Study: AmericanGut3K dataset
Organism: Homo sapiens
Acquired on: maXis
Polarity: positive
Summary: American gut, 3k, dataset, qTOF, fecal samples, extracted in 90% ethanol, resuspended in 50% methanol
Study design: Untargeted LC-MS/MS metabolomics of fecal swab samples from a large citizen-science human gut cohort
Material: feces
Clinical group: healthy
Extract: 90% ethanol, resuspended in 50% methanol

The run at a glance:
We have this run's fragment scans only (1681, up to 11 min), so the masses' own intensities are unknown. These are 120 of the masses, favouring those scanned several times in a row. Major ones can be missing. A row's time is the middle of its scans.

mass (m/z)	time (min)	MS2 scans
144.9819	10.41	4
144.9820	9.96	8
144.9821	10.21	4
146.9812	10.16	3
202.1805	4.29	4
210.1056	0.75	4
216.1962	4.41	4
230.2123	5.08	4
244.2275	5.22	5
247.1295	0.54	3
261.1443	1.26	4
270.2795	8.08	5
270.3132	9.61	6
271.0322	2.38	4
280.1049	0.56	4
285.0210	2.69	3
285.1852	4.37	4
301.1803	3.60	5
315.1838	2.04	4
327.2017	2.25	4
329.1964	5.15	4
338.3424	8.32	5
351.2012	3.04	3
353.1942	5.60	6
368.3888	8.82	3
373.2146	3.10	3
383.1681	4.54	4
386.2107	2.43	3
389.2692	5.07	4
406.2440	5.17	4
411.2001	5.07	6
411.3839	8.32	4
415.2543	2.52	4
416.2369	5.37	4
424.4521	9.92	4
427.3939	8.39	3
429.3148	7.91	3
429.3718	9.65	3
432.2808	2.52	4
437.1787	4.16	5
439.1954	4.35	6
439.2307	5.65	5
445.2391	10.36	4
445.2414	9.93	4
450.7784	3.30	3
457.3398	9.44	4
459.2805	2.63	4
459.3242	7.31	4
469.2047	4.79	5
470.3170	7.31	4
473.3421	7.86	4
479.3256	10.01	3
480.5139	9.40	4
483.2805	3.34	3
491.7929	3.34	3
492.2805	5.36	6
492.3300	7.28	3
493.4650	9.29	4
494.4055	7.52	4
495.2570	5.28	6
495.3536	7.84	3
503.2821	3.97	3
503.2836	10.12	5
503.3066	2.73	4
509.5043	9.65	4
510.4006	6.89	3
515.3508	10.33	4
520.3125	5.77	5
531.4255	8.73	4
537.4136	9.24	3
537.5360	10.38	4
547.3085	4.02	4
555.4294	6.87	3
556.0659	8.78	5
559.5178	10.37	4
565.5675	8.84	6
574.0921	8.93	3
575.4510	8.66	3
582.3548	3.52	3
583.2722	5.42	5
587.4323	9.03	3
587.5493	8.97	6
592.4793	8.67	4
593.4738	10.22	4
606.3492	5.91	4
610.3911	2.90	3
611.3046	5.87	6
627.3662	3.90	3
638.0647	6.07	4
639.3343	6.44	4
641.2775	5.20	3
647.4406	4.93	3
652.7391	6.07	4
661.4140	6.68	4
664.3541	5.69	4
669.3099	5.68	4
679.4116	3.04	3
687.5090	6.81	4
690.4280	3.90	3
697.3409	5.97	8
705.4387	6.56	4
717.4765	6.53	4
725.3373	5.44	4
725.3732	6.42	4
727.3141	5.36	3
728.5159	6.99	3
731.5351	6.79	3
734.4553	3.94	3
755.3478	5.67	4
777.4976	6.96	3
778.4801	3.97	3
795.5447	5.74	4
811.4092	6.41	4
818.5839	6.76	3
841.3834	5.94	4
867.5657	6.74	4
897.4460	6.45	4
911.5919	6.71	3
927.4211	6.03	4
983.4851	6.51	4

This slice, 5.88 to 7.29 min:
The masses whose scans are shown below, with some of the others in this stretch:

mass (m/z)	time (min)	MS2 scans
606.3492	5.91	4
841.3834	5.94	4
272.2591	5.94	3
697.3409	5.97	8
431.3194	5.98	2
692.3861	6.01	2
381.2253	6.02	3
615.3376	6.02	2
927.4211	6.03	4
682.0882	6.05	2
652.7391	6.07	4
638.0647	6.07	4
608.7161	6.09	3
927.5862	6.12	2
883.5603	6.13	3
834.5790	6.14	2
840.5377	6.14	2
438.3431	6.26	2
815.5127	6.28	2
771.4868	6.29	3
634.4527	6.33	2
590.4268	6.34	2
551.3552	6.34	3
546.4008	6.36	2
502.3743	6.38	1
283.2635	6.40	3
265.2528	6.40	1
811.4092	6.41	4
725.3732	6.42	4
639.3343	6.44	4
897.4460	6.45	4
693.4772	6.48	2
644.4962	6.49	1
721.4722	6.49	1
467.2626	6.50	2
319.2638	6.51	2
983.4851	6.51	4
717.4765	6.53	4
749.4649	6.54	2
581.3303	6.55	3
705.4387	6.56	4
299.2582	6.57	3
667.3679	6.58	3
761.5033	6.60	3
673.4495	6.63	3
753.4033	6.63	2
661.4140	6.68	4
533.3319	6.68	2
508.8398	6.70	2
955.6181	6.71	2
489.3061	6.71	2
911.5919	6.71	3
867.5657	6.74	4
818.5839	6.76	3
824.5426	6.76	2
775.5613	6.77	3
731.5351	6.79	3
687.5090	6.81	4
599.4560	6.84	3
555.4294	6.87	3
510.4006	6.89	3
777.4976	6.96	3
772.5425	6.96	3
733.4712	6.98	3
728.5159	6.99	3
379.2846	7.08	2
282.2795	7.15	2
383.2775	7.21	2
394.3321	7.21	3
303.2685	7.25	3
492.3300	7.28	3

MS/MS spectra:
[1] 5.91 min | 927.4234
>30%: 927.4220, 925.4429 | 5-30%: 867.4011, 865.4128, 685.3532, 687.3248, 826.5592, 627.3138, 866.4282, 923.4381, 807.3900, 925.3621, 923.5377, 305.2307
Mass differences fit C2H4O2 to 867.4011.

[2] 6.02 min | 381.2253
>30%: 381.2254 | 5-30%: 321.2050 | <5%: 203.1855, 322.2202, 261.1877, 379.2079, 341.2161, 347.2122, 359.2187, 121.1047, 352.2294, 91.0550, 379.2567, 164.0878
Tentative composition C19H34NaO6+. A better scan would help confirm this.

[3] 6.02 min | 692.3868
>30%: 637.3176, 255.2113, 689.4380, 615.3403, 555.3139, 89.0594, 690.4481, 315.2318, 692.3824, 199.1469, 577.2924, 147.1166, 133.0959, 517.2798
Tentative composition C33H58NO14+. A better scan would help confirm this.

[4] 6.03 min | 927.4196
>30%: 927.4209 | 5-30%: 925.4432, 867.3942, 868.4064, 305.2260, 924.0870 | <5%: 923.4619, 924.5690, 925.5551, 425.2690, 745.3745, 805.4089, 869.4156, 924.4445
Mass differences fit C2H4O2 to 867.3942.

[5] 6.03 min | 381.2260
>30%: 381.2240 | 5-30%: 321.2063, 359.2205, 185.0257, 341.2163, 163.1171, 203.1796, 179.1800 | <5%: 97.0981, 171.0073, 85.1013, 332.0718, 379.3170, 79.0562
Tentative composition C19H34NaO6+. A better scan would help confirm this.

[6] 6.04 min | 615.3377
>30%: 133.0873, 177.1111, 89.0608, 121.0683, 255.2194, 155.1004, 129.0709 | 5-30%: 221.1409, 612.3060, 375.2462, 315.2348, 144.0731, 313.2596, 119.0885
Tentative composition C31H51O12+. A better scan would help confirm this.

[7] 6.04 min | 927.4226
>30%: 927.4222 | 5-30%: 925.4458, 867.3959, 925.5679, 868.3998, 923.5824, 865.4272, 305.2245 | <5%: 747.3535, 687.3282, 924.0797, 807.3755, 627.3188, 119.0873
Mass differences fit C2H4O2 to 867.3959.

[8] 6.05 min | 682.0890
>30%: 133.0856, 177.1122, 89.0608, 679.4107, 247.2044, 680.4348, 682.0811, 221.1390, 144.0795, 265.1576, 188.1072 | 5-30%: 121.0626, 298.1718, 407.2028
Unknown.

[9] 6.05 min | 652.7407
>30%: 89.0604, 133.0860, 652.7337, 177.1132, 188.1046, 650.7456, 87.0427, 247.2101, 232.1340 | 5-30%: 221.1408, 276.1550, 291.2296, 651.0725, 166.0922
Small ions: 89.0604 C4H9O2+. Often a marker: 89.0604 (polyethylene glycol unit); isomers are possible.

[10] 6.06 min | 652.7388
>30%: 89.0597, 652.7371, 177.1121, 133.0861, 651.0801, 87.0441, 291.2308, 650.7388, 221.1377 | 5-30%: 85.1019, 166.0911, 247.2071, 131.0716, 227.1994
Small ions: 89.0597 C4H9O2+, 87.0441 C4H7O2+, 85.1019 C6H13+. Often a marker: 89.0597 (polyethylene glycol unit); isomers are possible.

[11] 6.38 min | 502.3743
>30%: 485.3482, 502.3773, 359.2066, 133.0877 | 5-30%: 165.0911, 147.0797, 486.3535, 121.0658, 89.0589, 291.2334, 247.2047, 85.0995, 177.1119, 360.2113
Tentative formulas, best first: C27H52NO7+ 0.82. Top candidate: [M+NH4]+ of C27H48O7. Assuming C27H52NO7+: assigned product ions: 485.3482 C27H49O7+, 359.2066 C18H31O7+, 247.2047 C17H27O+, 165.0911 C10H13O2+, 147.0797 C10H11O+. Mass differences fit NH3 to 485.3482.

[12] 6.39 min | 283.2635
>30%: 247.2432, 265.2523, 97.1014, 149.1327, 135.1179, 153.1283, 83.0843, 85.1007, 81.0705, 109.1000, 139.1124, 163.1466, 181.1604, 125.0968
Composition C18H35O2+; not identified further.
Fragment ions: 81.0705 C6H9+; 85.1007 C6H13+; 97.1014 C7H13+; 109.1000 C8H13+; 125.0968 C8H13O+; 139.1124 C9H15O+; 149.1327 C11H17+; 265.2523 C18H33O+ loss of H2O

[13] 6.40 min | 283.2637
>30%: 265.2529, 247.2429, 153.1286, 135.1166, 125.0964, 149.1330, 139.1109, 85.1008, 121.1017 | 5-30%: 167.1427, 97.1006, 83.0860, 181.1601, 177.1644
Composition C18H35O2+; not identified further.
Fragment ions: 83.0860 C6H11+; 85.1008 C6H13+; 97.1006 C7H13+; 121.1017 C9H13+; 125.0964 C8H13O+; 135.1166 C10H15+; 139.1109 C9H15O+; 149.1330 C11H17+; 167.1427 C11H19O+; 247.2429 C18H31+ loss of 2 H2O; 265.2529 C18H33O+ loss of H2O

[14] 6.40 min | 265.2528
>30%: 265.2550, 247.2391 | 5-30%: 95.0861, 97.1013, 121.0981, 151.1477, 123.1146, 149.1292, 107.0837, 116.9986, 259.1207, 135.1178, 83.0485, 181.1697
Small ions: 151.1477 C11H19+, 97.1013 C7H13+, 95.0861 C7H11+.

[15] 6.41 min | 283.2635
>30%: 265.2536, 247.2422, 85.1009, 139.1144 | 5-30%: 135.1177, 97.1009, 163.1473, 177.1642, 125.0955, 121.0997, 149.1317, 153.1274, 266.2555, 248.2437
Composition C18H35O2+; not identified further.
Fragment ions: 85.1009 C6H13+; 97.1009 C7H13+; 125.0955 C8H13O+; 149.1317 C11H17+; 153.1274 C10H17O+; 247.2422 C18H31+ loss of 2 H2O; 265.2536 C18H33O+ loss of H2O

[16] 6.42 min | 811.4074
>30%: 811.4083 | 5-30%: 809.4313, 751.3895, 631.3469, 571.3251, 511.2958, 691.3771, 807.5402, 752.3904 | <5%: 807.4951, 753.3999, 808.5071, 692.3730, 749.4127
Tentative composition C41H63O16+. A better scan would help confirm this.

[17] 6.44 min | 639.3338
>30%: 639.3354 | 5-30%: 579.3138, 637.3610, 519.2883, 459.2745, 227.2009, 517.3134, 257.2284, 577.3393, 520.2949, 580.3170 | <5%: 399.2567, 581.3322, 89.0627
Tentative composition C31H52NaO12+. A better scan would help confirm this.
Fragment ions: 227.2009 C14H27O2+; 399.2567 C18H39O9+; 519.2883 C27H44NaO8+; 579.3138 C29H48NaO10+ loss of C2H4O2; 639.3354 C31H52NaO12+ precursor

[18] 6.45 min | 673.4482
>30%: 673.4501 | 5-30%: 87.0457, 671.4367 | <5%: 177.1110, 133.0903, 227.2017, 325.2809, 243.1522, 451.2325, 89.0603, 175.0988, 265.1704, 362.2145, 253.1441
Tentative composition C36H65O11+. A better scan would help confirm this.

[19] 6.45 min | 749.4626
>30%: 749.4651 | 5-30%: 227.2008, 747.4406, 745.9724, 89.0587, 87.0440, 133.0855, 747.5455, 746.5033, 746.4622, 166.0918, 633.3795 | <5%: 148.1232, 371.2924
Small ions: 89.0587 C4H9O2+, 87.0440 C4H7O2+. Often a marker: 89.0587 (polyethylene glycol unit); isomers are possible.

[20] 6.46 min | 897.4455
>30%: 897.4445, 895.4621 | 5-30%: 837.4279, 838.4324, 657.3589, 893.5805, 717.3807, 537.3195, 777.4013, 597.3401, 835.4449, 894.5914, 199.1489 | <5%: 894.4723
Tentative composition C43H70NaO18+. A better scan would help confirm this.
Fragment ions: 199.1489 C15H19+; 537.3195 C31H46NaO6+; 597.3401 C33H50NaO8+; 657.3589 C35H54NaO10+; 717.3807 C37H58NaO12+; 835.4449 C42H68NaO15+ loss of CH2O3; 897.4445 C43H70NaO18+ precursor

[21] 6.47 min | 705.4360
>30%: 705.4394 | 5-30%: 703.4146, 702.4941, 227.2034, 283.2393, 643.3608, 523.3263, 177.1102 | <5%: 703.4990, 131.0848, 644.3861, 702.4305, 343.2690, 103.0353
Small ions: 131.0848 C10H11+.

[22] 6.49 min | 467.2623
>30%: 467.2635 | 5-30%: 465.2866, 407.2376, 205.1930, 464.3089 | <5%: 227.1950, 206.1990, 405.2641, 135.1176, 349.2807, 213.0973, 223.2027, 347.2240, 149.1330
Tentative composition C23H40NaO8+. A better scan would help confirm this.

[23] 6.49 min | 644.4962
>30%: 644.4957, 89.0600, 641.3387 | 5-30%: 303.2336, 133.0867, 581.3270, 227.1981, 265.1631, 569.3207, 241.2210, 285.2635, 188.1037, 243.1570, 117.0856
Tentative composition C32H70NO11+.

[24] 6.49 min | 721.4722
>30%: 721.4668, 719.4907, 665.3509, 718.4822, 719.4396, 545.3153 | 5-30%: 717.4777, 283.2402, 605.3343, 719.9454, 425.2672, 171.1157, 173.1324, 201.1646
Small ions: 173.1324 C13H17+.

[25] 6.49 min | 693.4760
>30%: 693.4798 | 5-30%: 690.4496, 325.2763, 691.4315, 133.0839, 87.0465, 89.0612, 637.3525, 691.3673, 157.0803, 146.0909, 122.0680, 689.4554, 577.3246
Tentative composition C36H69O12+. A better scan would help confirm this.

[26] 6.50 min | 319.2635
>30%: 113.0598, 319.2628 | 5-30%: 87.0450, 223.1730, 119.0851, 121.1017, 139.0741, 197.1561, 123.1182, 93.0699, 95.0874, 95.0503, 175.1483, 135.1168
Tentative composition C21H35O2+.
Fragment ions: 93.0699 C7H9+; 113.0598 C6H9O2+; 119.0851 C9H11+; 121.1017 C9H13+; 135.1168 C10H15+; 139.0741 C8H11O2+; 175.1483 C13H19+; 319.2628 C21H35O2+ precursor
Possible structures for C21H34O2 [M+H]+ (probability): 3alpha-hydroxy-5alpha-pregnan-20-one, CC(=O)C1CCC2C3CCC4CC(O)CCC4(C)C3CCC12C 0.24; 5alpha-pregnan-20beta-ol-3-one, CC(O)C1CCC2C3CCC4CC(=O)CCC4(C)C3CCC12C 0.07; CC1CC(=O)CC2CCC3C(CCC4(C)C3CCC4(C)O)C12C 0.06; cyclohexyl 3,7,11-trimethyldodeca-2,4,10-trienoate, CC(C)=CCCC(C)CC=CC(C)=CC(=O)OC1CCCCC1 0.05; Pregn-4-ene-3,20-diol, CC(O)C1CCC2C3CCC4=CC(O)CCC4(C)C3CCC12C 0.04; something else 0.54

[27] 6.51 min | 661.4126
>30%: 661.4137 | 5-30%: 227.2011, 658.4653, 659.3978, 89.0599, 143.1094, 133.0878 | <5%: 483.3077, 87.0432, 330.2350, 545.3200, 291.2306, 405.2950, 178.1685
Tentative composition C34H61O12+. A better scan would help confirm this.

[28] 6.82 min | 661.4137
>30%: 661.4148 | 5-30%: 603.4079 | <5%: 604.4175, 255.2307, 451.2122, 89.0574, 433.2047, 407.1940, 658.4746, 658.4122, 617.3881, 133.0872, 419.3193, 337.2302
C32H62NaO12+; most likely C32H62O12 as [M+Na]+. No structure assigned. Class: Carboxylic acids and derivatives.
Fragment ions: 255.2307 C16H31O2+; 433.2047 C18H34NaO10+; 451.2122 C18H36NaO11+; 661.4148 C32H62NaO12+ precursor
Possible structures for C32H62O12 [M+Na]+ (probability): CCCCCCCCCCCCCC(=O)OCCOCCOCCOCCOCCOCCOCCOCCOCC(=O)O (in silico) 0.23; something else 0.77

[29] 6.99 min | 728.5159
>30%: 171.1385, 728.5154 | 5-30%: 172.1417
C36H74NO13+; most likely C36H70O13 as [M+NH4]+. No structure assigned.
Fragment ions: 171.1385 C10H19O2+; 728.5154 C36H74NO13+ precursor
Possible structures for C36H70O13 [M+NH4]+ (probability): CCCCCCCC(=O)OCCOCCOCCOCCOCCOCCOCCOCCOCCOCCOC(=O)CCCCCCC 0.45; CCCCCCCC(=O)OCCOCCOCCOCCOCCOCCOCCOCCOCCOCCOC(=O)C(CC)CCCC 0.15; CCCCC(CC)C(=O)OCCOCCOCCOCCOCCOCCOCCOCCOCCOCCOC(=O)C(CC)CCCC 0.04; something else 0.36

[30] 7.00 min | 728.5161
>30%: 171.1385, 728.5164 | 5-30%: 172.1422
C36H74NO13+; most likely C36H70O13 as [M+NH4]+. No structure assigned.
Fragment ions: 171.1385 C10H19O2+; 728.5164 C36H74NO13+ precursor
Possible structures for C36H70O13 [M+NH4]+ (probability): CCCCCCCC(=O)OCCOCCOCCOCCOCCOCCOCCOCCOCCOCCOC(=O)CCCCCCC 0.45; CCCCCCCC(=O)OCCOCCOCCOCCOCCOCCOCCOCCOCCOCCOC(=O)C(CC)CCCC 0.15; CCCCC(CC)C(=O)OCCOCCOCCOCCOCCOCCOCCOCCOCCOCCOC(=O)C(CC)CCCC 0.04; something else 0.36

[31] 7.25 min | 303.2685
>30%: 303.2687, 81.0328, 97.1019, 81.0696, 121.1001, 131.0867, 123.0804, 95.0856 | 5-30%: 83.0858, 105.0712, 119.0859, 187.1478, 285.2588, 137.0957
Composition C21H35O+; not identified further.
Fragment ions: 81.0328 C5H5O+; 81.0696 C6H9+; 83.0858 C6H11+; 95.0856 C7H11+; 97.1019 C7H13+; 119.0859 C9H11+; 121.1001 C9H13+; 123.0804 C8H11O+; 137.0957 C9H13O+; 187.1478 C14H19+; 285.2588 C21H33+ loss of H2O; 303.2687 C21H35O+ precursor
Possible structures for C21H34O [M+H]+ (probability): 2-[(8Z,11Z)-heptadeca-8,11-dienyl]furan, CCCCCC=CCC=CCCCCCCCc1ccco1 0.11; something else 0.89

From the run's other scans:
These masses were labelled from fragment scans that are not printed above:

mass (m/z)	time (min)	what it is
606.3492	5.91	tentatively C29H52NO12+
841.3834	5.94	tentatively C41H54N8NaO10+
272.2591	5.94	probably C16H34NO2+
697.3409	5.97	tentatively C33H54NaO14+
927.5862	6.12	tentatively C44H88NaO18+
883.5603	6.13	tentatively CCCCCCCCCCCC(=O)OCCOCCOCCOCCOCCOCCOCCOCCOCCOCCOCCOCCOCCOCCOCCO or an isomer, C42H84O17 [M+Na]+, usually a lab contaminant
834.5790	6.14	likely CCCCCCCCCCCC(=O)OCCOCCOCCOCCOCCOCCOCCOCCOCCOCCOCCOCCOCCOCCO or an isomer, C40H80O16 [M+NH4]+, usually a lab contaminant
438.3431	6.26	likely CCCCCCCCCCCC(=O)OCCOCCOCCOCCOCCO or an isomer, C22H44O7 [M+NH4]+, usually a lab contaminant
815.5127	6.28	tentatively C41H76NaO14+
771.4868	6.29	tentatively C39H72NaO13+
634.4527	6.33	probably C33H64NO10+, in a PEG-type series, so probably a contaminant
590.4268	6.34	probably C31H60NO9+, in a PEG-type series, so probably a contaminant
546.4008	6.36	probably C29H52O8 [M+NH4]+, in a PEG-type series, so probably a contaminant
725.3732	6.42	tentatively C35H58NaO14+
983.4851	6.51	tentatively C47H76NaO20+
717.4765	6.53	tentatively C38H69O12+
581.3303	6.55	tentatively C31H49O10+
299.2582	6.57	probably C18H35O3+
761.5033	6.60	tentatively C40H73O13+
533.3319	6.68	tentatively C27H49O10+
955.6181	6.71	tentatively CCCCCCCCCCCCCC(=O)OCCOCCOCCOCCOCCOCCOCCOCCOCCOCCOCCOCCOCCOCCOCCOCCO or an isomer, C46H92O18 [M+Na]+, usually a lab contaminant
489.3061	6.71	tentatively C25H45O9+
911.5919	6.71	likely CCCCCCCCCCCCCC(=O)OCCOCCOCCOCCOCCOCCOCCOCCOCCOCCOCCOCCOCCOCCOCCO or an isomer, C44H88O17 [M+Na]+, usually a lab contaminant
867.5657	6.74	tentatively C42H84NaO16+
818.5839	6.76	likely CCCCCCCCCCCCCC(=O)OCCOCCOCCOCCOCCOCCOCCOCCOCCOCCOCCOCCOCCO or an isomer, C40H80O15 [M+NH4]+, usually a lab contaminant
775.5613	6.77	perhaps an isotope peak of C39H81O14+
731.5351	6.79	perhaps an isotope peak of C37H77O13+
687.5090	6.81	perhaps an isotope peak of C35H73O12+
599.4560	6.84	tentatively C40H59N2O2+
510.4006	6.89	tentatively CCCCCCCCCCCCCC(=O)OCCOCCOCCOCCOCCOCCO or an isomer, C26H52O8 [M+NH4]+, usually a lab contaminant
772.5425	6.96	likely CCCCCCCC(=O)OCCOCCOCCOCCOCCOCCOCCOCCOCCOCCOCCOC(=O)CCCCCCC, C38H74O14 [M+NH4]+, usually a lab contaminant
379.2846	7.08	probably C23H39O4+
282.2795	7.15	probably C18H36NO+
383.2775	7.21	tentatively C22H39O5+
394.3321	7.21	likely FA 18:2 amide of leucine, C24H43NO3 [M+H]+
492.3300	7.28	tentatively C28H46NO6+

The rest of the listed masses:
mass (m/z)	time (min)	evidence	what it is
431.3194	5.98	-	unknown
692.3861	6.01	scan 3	tentatively C33H58NO14+
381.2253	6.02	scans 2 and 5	tentatively C19H34NaO6+
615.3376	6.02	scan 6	tentatively C31H51O12+
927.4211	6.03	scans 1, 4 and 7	unknown
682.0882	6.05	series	probably an ethoxylated polymer, in a series 44.026 Da apart in neutral mass
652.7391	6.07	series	probably an ethoxylated polymer, in a series 44.026 Da apart in neutral mass
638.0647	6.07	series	probably an ethoxylated polymer, in a series 44.026 Da apart in neutral mass
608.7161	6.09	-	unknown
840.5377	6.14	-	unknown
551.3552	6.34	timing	probably [M+Na]+ of the molecule that gives 546.4008 (C29H52O8), in a PEG-type series, so probably a contaminant
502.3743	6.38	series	probably an ethoxylated polymer, in a series 44.026 Da apart in neutral mass
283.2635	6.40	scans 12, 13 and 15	C18H35O2+
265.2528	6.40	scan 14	unknown
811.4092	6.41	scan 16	tentatively C41H63O16+
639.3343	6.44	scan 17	tentatively C31H52NaO12+
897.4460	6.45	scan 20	tentatively C43H70NaO18+
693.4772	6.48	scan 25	tentatively C36H69O12+
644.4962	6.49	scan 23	tentatively C32H70NO11+
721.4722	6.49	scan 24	unknown
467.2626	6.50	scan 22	tentatively C23H40NaO8+
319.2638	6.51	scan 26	tentatively C21H35O2+
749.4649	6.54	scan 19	unknown
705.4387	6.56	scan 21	unknown
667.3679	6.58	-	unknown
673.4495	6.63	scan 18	tentatively C36H65O11+
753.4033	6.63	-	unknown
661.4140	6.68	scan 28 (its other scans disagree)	probably C32H62O12 [M+Na]+
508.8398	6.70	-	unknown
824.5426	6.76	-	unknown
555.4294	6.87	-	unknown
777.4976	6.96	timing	probably [M+Na]+ of the molecule that gives 772.5425 (C38H74O14), usually a lab contaminant
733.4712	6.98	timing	probably [M+Na]+ of the molecule that gives 728.5159 (C36H70O13)
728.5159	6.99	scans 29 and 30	probably C36H70O13 [M+NH4]+
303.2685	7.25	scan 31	C21H35O+

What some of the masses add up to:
- At 6.36 min, 2 masses probably come from one molecule, C29H52O8, in a PEG-type series, so probably a contaminant: 546.4008 [M+NH4]+ and 551.3552 [M+Na]+.
- At 6.96 min, 2 masses probably come from one molecule, likely CCCCCCCC(=O)OCCOCCOCCOCCOCCOCCOCCOCCOCCOCCOCCOC(=O)CCCCCCC (C38H74O14), usually a lab contaminant: 772.5425 [M+NH4]+ and 777.4976 [M+Na]+.
- At 6.99 min, 2 masses probably come from one molecule, C36H70O13: 728.5159 [M+NH4]+ and 733.4712 [M+Na]+.